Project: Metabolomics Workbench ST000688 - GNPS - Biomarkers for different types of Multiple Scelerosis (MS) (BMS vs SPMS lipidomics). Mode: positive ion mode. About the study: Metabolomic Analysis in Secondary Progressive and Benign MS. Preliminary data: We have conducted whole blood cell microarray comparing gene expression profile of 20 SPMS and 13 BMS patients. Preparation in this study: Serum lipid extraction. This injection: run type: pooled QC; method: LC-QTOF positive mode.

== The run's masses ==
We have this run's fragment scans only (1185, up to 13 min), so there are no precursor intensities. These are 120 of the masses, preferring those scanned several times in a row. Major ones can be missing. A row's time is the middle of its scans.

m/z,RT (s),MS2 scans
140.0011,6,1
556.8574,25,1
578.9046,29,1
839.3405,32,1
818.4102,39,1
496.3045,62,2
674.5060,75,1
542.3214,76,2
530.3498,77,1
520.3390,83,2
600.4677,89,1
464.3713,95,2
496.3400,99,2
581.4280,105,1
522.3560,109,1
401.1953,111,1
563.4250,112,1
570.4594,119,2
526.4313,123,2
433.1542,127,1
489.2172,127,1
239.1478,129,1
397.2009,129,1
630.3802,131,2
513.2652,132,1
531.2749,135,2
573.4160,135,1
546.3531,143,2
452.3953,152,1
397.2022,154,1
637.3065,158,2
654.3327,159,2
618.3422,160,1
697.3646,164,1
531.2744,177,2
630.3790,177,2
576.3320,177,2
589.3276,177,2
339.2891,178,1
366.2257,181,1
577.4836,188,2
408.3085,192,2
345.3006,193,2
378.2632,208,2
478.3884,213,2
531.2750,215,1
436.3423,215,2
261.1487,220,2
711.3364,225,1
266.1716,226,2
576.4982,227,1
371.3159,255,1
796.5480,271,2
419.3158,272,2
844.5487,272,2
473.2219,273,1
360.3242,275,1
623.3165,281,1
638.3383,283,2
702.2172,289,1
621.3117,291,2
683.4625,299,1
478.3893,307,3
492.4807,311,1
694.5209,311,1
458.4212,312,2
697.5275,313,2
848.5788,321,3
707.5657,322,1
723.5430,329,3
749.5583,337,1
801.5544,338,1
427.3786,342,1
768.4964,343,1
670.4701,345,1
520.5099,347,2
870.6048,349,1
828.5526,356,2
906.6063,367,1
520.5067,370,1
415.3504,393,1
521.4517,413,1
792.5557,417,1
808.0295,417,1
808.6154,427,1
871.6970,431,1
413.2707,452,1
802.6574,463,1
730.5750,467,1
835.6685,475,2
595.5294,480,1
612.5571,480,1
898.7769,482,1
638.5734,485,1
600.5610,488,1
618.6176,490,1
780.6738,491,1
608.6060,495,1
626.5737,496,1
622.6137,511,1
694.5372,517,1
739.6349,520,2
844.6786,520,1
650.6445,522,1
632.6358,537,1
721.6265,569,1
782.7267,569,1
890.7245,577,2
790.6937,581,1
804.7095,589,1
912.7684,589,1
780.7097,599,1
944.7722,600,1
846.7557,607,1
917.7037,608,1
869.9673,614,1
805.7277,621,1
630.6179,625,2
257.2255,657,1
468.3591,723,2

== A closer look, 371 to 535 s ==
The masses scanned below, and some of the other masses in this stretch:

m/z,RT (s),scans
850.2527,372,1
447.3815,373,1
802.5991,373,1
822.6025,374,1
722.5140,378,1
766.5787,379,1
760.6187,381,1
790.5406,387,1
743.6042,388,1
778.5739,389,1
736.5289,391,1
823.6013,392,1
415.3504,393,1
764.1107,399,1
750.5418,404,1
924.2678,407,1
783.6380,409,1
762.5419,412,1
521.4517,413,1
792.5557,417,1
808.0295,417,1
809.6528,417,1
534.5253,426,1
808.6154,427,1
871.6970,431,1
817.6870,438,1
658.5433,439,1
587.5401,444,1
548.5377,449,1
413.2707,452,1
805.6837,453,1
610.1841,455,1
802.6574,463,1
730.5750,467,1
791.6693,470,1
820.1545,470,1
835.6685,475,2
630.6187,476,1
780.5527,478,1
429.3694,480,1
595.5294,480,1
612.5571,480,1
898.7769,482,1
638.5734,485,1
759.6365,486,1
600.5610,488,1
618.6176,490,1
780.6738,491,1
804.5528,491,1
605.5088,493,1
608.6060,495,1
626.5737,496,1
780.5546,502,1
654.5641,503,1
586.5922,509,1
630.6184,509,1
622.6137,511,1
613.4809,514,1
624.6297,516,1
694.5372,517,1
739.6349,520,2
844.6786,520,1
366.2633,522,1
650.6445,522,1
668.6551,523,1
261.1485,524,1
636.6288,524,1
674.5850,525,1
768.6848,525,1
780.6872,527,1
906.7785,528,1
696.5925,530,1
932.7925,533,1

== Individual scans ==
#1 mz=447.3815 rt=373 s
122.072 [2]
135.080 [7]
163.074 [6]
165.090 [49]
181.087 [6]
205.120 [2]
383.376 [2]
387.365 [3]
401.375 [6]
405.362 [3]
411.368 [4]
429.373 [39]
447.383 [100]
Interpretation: Losses from the precursor: CH2O2 to 401.375. Fragments with one fitting formula: 135.080 C9H11O+.

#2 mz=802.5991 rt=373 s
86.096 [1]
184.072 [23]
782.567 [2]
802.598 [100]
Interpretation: The ion is C44H85NO9P+. Estimated probability 1.00.
Peak assignments: 802.598 C44H85NO9P+ (precursor) | 86.096 C5H12N+

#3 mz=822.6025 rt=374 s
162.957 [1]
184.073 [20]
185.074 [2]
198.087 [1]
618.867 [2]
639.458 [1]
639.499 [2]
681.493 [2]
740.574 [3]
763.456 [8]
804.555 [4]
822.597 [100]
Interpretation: The ion is C47H85NO8P+. Estimated probability 1.00. Class: Glycerophospholipids.
Peak assignments: 822.597 C47H85NO8P+ (precursor) | 740.574 C46H79NO4P+ | 184.073 C5H15NO4P+

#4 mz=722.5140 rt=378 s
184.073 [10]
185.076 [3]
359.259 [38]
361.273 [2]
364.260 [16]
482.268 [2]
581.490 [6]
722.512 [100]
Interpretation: The ion is C41H73NO7P+. Estimated probability 1.00. Class: Glycerophospholipids.
Peak assignments: 722.512 C41H73NO7P+ (precursor) | 482.268 C25H41NO6P+ | 364.260 C18H39NO4P+ | 361.273 C23H37O3+ | 359.259 C23H35O3+ | 184.073 C5H15NO4P+

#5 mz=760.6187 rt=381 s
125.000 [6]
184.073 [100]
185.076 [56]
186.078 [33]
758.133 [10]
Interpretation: [M+H]+ of PC O-35:1, C43H86NO7P (rule-based lipid annotation). Only the total of carbons and double bonds is known.
Peak assignments: 184.073 C5H15NO4P+ | 125.000 C2H6O4P+

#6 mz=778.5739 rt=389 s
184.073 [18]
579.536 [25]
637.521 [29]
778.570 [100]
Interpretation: The ion is best explained as C45H81NO7P+.
Peak assignments: 778.570 C45H81NO7P+ (precursor) | 637.521 C42H69O4+ | 579.536 C37H71O4+ | 184.073 C5H15NO4P+

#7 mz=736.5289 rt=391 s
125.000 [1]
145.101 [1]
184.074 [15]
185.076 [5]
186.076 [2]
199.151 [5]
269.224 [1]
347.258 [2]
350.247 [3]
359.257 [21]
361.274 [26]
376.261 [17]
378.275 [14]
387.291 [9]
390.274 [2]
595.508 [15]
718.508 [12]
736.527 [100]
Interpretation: The ion is C42H75NO7P+. Estimated probability 0.92. Class: Glycerophospholipids.
Peak assignments: 736.527 C42H75NO7P+ (precursor) | 595.508 C40H67O3+ | 387.291 C25H39O3+ | 378.275 C19H41NO4P+ | 376.261 C19H39NO4P+ | 361.274 C23H37O3+ | 359.257 C23H35O3+ | 347.258 C22H35O3+ | 145.101 C11H13+ | 125.000 C2H6O4P+

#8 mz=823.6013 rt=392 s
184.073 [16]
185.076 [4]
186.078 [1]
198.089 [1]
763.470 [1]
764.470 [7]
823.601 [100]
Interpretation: Probably PC 38:6, C46H80NO8P, as [M+NH4]+. Estimated probability 0.79.
Peak assignments: 823.601 C46H84N2O8P+ (precursor) | 198.089 C6H17NO4P+ | 184.073 C5H15NO4P+

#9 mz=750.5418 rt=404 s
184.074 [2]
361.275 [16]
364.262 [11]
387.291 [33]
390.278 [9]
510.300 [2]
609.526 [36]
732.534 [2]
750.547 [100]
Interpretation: The ion is C43H77NO7P+. Estimated probability 1.00. Class: Glycerophospholipids.
Peak assignments: 750.547 C43H77NO7P+ (precursor) | 732.534 C43H75NO6P+ (H2O lost) | 609.526 C41H69O3+ | 510.300 C27H45NO6P+ | 387.291 C25H39O3+ | 361.275 C23H37O3+ | 184.074 C5H15NO4P+

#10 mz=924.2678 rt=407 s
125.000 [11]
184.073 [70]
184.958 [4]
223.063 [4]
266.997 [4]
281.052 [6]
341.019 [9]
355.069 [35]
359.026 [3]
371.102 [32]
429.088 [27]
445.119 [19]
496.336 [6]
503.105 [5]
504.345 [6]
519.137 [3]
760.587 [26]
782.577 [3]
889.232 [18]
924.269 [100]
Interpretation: Reads as siloxane background ion. A better scan would help confirm this. Estimated probability 0.93.

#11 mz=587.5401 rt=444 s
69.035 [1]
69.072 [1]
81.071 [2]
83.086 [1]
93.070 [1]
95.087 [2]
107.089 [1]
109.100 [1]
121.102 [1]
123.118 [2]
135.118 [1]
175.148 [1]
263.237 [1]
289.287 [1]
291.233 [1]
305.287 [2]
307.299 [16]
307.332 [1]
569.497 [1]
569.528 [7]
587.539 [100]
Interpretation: Losses from the precursor: H2O to 569.528. Ranked ion formulas (unconfirmed): C39H71O3+, score 0.96. The first would be C39H70O3 as [M+H]+. Under C39H71O3+: assigned product ions: 569.528 C39H69O2+, 307.299 C21H39O+, 291.233 C19H31O2+, 263.237 C18H31O+, 175.148 C13H19+, 135.118 C10H15+, 93.070 C7H9+, 83.086 C6H11+.

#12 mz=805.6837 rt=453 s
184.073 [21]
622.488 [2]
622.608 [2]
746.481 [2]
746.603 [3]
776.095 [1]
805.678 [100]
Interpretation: Probably SM 40:0;O3, C45H93N2O7P, as [M+H]+. Estimated probability 0.76.
Peak assignments: 805.678 C45H94N2O7P+ (precursor) | 746.603 C42H85NO7P+ (C3H9N lost) | 184.073 C5H15NO4P+

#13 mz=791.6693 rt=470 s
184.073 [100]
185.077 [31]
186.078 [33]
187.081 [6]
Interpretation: Tentative composition C44H92N2O7P+. Estimated probability 0.72.
Peak assignments: 184.073 C5H15NO4P+

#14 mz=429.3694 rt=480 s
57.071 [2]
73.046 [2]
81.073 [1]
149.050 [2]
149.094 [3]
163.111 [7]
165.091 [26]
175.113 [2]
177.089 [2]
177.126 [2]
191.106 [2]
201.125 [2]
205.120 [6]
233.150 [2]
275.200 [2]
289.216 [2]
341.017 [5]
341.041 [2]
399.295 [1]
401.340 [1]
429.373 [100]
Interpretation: Ranked ion formulas (unconfirmed): C24H49N2O4+, score 0.11.

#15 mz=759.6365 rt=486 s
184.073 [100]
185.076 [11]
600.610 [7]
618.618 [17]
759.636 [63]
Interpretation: Tentative composition C43H88N2O6P+. Estimated probability 0.86.
Peak assignments: 759.636 C43H88N2O6P+ (precursor) | 618.618 C41H80NO2+ | 600.610 C41H78NO+ | 184.073 C5H15NO4P+

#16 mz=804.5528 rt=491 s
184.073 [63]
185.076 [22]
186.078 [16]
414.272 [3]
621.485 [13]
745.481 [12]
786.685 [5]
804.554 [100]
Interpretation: Probably PC 38:7, C46H78NO8P, as [M+H]+. Estimated probability 0.90.
Peak assignments: 804.554 C46H79NO8P+ (precursor) | 745.481 C43H70O8P+ (C3H9N lost) | 184.073 C5H15NO4P+

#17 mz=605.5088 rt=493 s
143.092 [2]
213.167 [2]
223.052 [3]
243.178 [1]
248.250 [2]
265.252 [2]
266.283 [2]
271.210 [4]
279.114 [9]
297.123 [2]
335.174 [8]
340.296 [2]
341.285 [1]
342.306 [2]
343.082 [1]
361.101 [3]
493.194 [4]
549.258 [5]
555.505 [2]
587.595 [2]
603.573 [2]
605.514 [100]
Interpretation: Fragments with one fitting formula: 143.092 C5H11N4O+.

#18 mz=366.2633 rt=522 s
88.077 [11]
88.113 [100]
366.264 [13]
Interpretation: Tentative composition C21H36NO4+. A better scan would help confirm this.

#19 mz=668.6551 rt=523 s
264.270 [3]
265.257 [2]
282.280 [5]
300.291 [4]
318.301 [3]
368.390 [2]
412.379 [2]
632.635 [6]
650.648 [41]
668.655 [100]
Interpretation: Probably Cer 42:0;O3, C42H85NO4, as [M+H]+. Estimated probability 0.72.
Peak assignments: 668.655 C42H86NO4+ (precursor) | 650.648 C42H84NO3+ (H2O lost) | 632.635 C42H82NO2+ (2 H2O lost) | 412.379 C25H50NO3+ | 368.390 C24H50NO+ | 318.301 C18H40NO3+ | 300.291 C18H38NO2+ | 282.280 C18H36NO+

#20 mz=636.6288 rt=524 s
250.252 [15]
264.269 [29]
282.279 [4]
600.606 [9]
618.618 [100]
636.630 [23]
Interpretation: A weak lead: Cer 41:1;O2, C41H81NO3, [M+H]+. Estimated probability 0.55.
Peak assignments: 636.630 C41H82NO3+ (precursor) | 618.618 C41H80NO2+ (H2O lost) | 600.606 C41H78NO+ (2 H2O lost) | 282.279 C18H36NO+ | 264.269 C18H34N+ | 250.252 C17H32N+

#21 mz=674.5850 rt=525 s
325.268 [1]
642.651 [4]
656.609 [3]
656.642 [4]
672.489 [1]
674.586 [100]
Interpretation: Elutes with scan 20, and together they fit one molecule, C41H81NO3, as [M+H]+ there and [M+K]+ here. That would make the ion C41H81KNO3+.

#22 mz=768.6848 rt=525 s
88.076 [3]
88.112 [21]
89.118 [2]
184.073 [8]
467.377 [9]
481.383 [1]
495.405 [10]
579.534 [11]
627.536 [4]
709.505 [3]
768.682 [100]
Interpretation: Fragments with one fitting formula: 88.112 C5H14N+, 88.076 C4H10NO+.

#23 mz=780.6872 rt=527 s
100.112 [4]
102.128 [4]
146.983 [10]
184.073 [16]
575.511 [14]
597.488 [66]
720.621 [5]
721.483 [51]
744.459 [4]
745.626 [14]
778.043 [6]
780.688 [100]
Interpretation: Fragments with one fitting formula: 102.128 C6H16N+, 100.112 C6H14N+.

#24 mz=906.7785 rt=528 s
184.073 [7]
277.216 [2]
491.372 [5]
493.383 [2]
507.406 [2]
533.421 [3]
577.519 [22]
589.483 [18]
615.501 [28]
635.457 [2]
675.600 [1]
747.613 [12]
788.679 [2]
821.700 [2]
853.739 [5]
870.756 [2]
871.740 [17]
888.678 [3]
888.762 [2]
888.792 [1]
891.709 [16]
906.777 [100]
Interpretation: The ion is C55H104NO8+. Estimated probability 0.99. Class: Glycerolipids.
Peak assignments: 906.777 C55H104NO8+ (precursor) | 888.762 C55H102NO7+ (H2O lost) | 871.740 C55H99O7+ (H2O + NH3 lost) | 870.756 C55H100NO6+ (2 H2O lost) | 821.700 C54H93O5+ | 788.679 C49H90NO6+ | 747.613 C46H83O7+ | 589.483 C37H65O5+ | 577.519 C37H69O4+ | 533.421 C33H57O5+ | 507.406 C31H55O5+ | 493.383 C37H49+ | 491.372 C30H51O5+ | 277.216 C18H29O2+

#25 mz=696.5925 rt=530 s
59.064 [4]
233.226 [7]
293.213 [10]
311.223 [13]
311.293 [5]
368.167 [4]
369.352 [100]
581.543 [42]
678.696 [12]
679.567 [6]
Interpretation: C45H78NO4+; most likely C45H74O4 as [M+NH4]+. No structure assigned. Estimated probability 0.92. Class: Steroids and steroid derivatives.
Peak assignments: 679.567 C45H75O4+ (NH3 lost) | 369.352 C27H45+ | 311.293 C20H39O2+ | 311.223 C21H29NO+• | 233.226 C17H29+

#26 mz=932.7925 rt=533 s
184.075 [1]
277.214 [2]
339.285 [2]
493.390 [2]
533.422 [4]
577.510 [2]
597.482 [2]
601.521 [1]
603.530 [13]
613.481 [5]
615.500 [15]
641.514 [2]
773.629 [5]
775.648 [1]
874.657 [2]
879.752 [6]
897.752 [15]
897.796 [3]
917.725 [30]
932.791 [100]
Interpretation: Losses from the precursor: H2O + NH3 to 897.752. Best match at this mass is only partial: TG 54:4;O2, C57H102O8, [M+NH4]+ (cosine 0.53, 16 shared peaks).

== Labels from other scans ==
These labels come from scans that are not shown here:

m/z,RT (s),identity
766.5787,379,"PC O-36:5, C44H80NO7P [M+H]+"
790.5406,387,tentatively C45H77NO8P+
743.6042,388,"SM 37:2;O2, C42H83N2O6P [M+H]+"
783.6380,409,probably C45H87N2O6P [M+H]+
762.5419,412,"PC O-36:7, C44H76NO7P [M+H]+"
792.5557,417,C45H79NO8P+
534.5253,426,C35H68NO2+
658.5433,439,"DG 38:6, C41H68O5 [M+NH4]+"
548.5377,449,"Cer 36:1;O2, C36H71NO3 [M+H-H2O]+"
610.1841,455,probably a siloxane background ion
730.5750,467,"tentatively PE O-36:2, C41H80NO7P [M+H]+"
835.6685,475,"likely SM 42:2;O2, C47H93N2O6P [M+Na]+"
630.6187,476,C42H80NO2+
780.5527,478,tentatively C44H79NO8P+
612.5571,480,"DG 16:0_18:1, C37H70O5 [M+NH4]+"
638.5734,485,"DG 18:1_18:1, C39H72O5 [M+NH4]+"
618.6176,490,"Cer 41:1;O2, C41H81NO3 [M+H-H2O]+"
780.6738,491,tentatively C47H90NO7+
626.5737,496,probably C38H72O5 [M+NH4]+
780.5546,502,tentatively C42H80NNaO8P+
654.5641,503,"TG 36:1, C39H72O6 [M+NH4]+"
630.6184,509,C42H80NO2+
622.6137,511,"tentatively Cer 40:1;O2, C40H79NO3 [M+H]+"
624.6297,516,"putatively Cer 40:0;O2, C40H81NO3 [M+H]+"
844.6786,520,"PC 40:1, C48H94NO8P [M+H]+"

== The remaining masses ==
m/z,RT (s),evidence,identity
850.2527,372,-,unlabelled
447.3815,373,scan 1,unlabelled
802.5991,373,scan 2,C44H85NO9P+
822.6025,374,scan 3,C47H85NO8P+
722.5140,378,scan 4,C41H73NO7P+
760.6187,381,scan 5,"PC O-35:1, C43H86NO7P [M+H]+"
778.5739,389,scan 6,C45H81NO7P+
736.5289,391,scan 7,C42H75NO7P+
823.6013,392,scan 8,"likely PC 38:6, C46H80NO8P [M+NH4]+"
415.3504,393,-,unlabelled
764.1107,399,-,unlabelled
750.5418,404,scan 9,C43H77NO7P+
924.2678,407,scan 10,probably a siloxane background ion
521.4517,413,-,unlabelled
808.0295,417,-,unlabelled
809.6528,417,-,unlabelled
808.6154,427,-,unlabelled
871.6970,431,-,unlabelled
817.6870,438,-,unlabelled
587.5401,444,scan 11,unlabelled
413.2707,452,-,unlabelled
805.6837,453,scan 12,"likely SM 40:0;O3, C45H93N2O7P [M+H]+"
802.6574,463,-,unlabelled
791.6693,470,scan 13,tentatively C44H92N2O7P+
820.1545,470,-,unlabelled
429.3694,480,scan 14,unlabelled
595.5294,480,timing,probably [M+H]+ of the molecule that gives 612.5571 (DG 16:0_18:1)
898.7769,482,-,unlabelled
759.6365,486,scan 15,tentatively C43H88N2O6P+
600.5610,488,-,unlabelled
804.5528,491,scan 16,"likely PC 38:7, C46H78NO8P [M+H]+"
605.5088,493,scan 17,unlabelled
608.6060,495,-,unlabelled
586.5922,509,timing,probably [M+H-2H2O]+ of the molecule that gives 622.6137 (tentatively Cer 40:1;O2)
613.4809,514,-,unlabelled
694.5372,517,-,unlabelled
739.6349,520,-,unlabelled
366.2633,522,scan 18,tentatively C21H36NO4+
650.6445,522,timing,probably [M+H-H2O]+ of the molecule that gives 668.6551 (likely Cer 42:0;O3)
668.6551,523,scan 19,"likely Cer 42:0;O3, C42H85NO4 [M+H]+"
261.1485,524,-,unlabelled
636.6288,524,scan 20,"tentatively Cer 41:1;O2, C41H81NO3 [M+H]+"
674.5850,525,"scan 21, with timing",probably [M+K]+ of the molecule that gives 636.6288 (tentatively Cer 41:1;O2)
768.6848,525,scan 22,unlabelled
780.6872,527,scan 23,unlabelled
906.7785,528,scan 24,C55H104NO8+
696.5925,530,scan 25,probably C45H74O4 [M+NH4]+
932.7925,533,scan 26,unlabelled

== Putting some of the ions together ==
- At 480 s, 2 masses probably come from one molecule, DG 16:0_18:1 (C37H70O5): 612.5571 [M+NH4]+ and 595.5294 [M+H]+.
- At 511 s, 2 masses probably come from one molecule, tentatively Cer 40:1;O2 (C40H79NO3): 622.6137 [M+H]+ and 586.5922 [M+H-2H2O]+.
- At 523 s, 2 masses probably come from one molecule, likely Cer 42:0;O3 (C42H85NO4): 668.6551 [M+H]+ and 650.6445 [M+H-H2O]+.
- At 524 s, 2 masses probably come from one molecule, tentatively Cer 41:1;O2 (C41H81NO3): 636.6288 [M+H]+ and 674.5850 [M+K]+.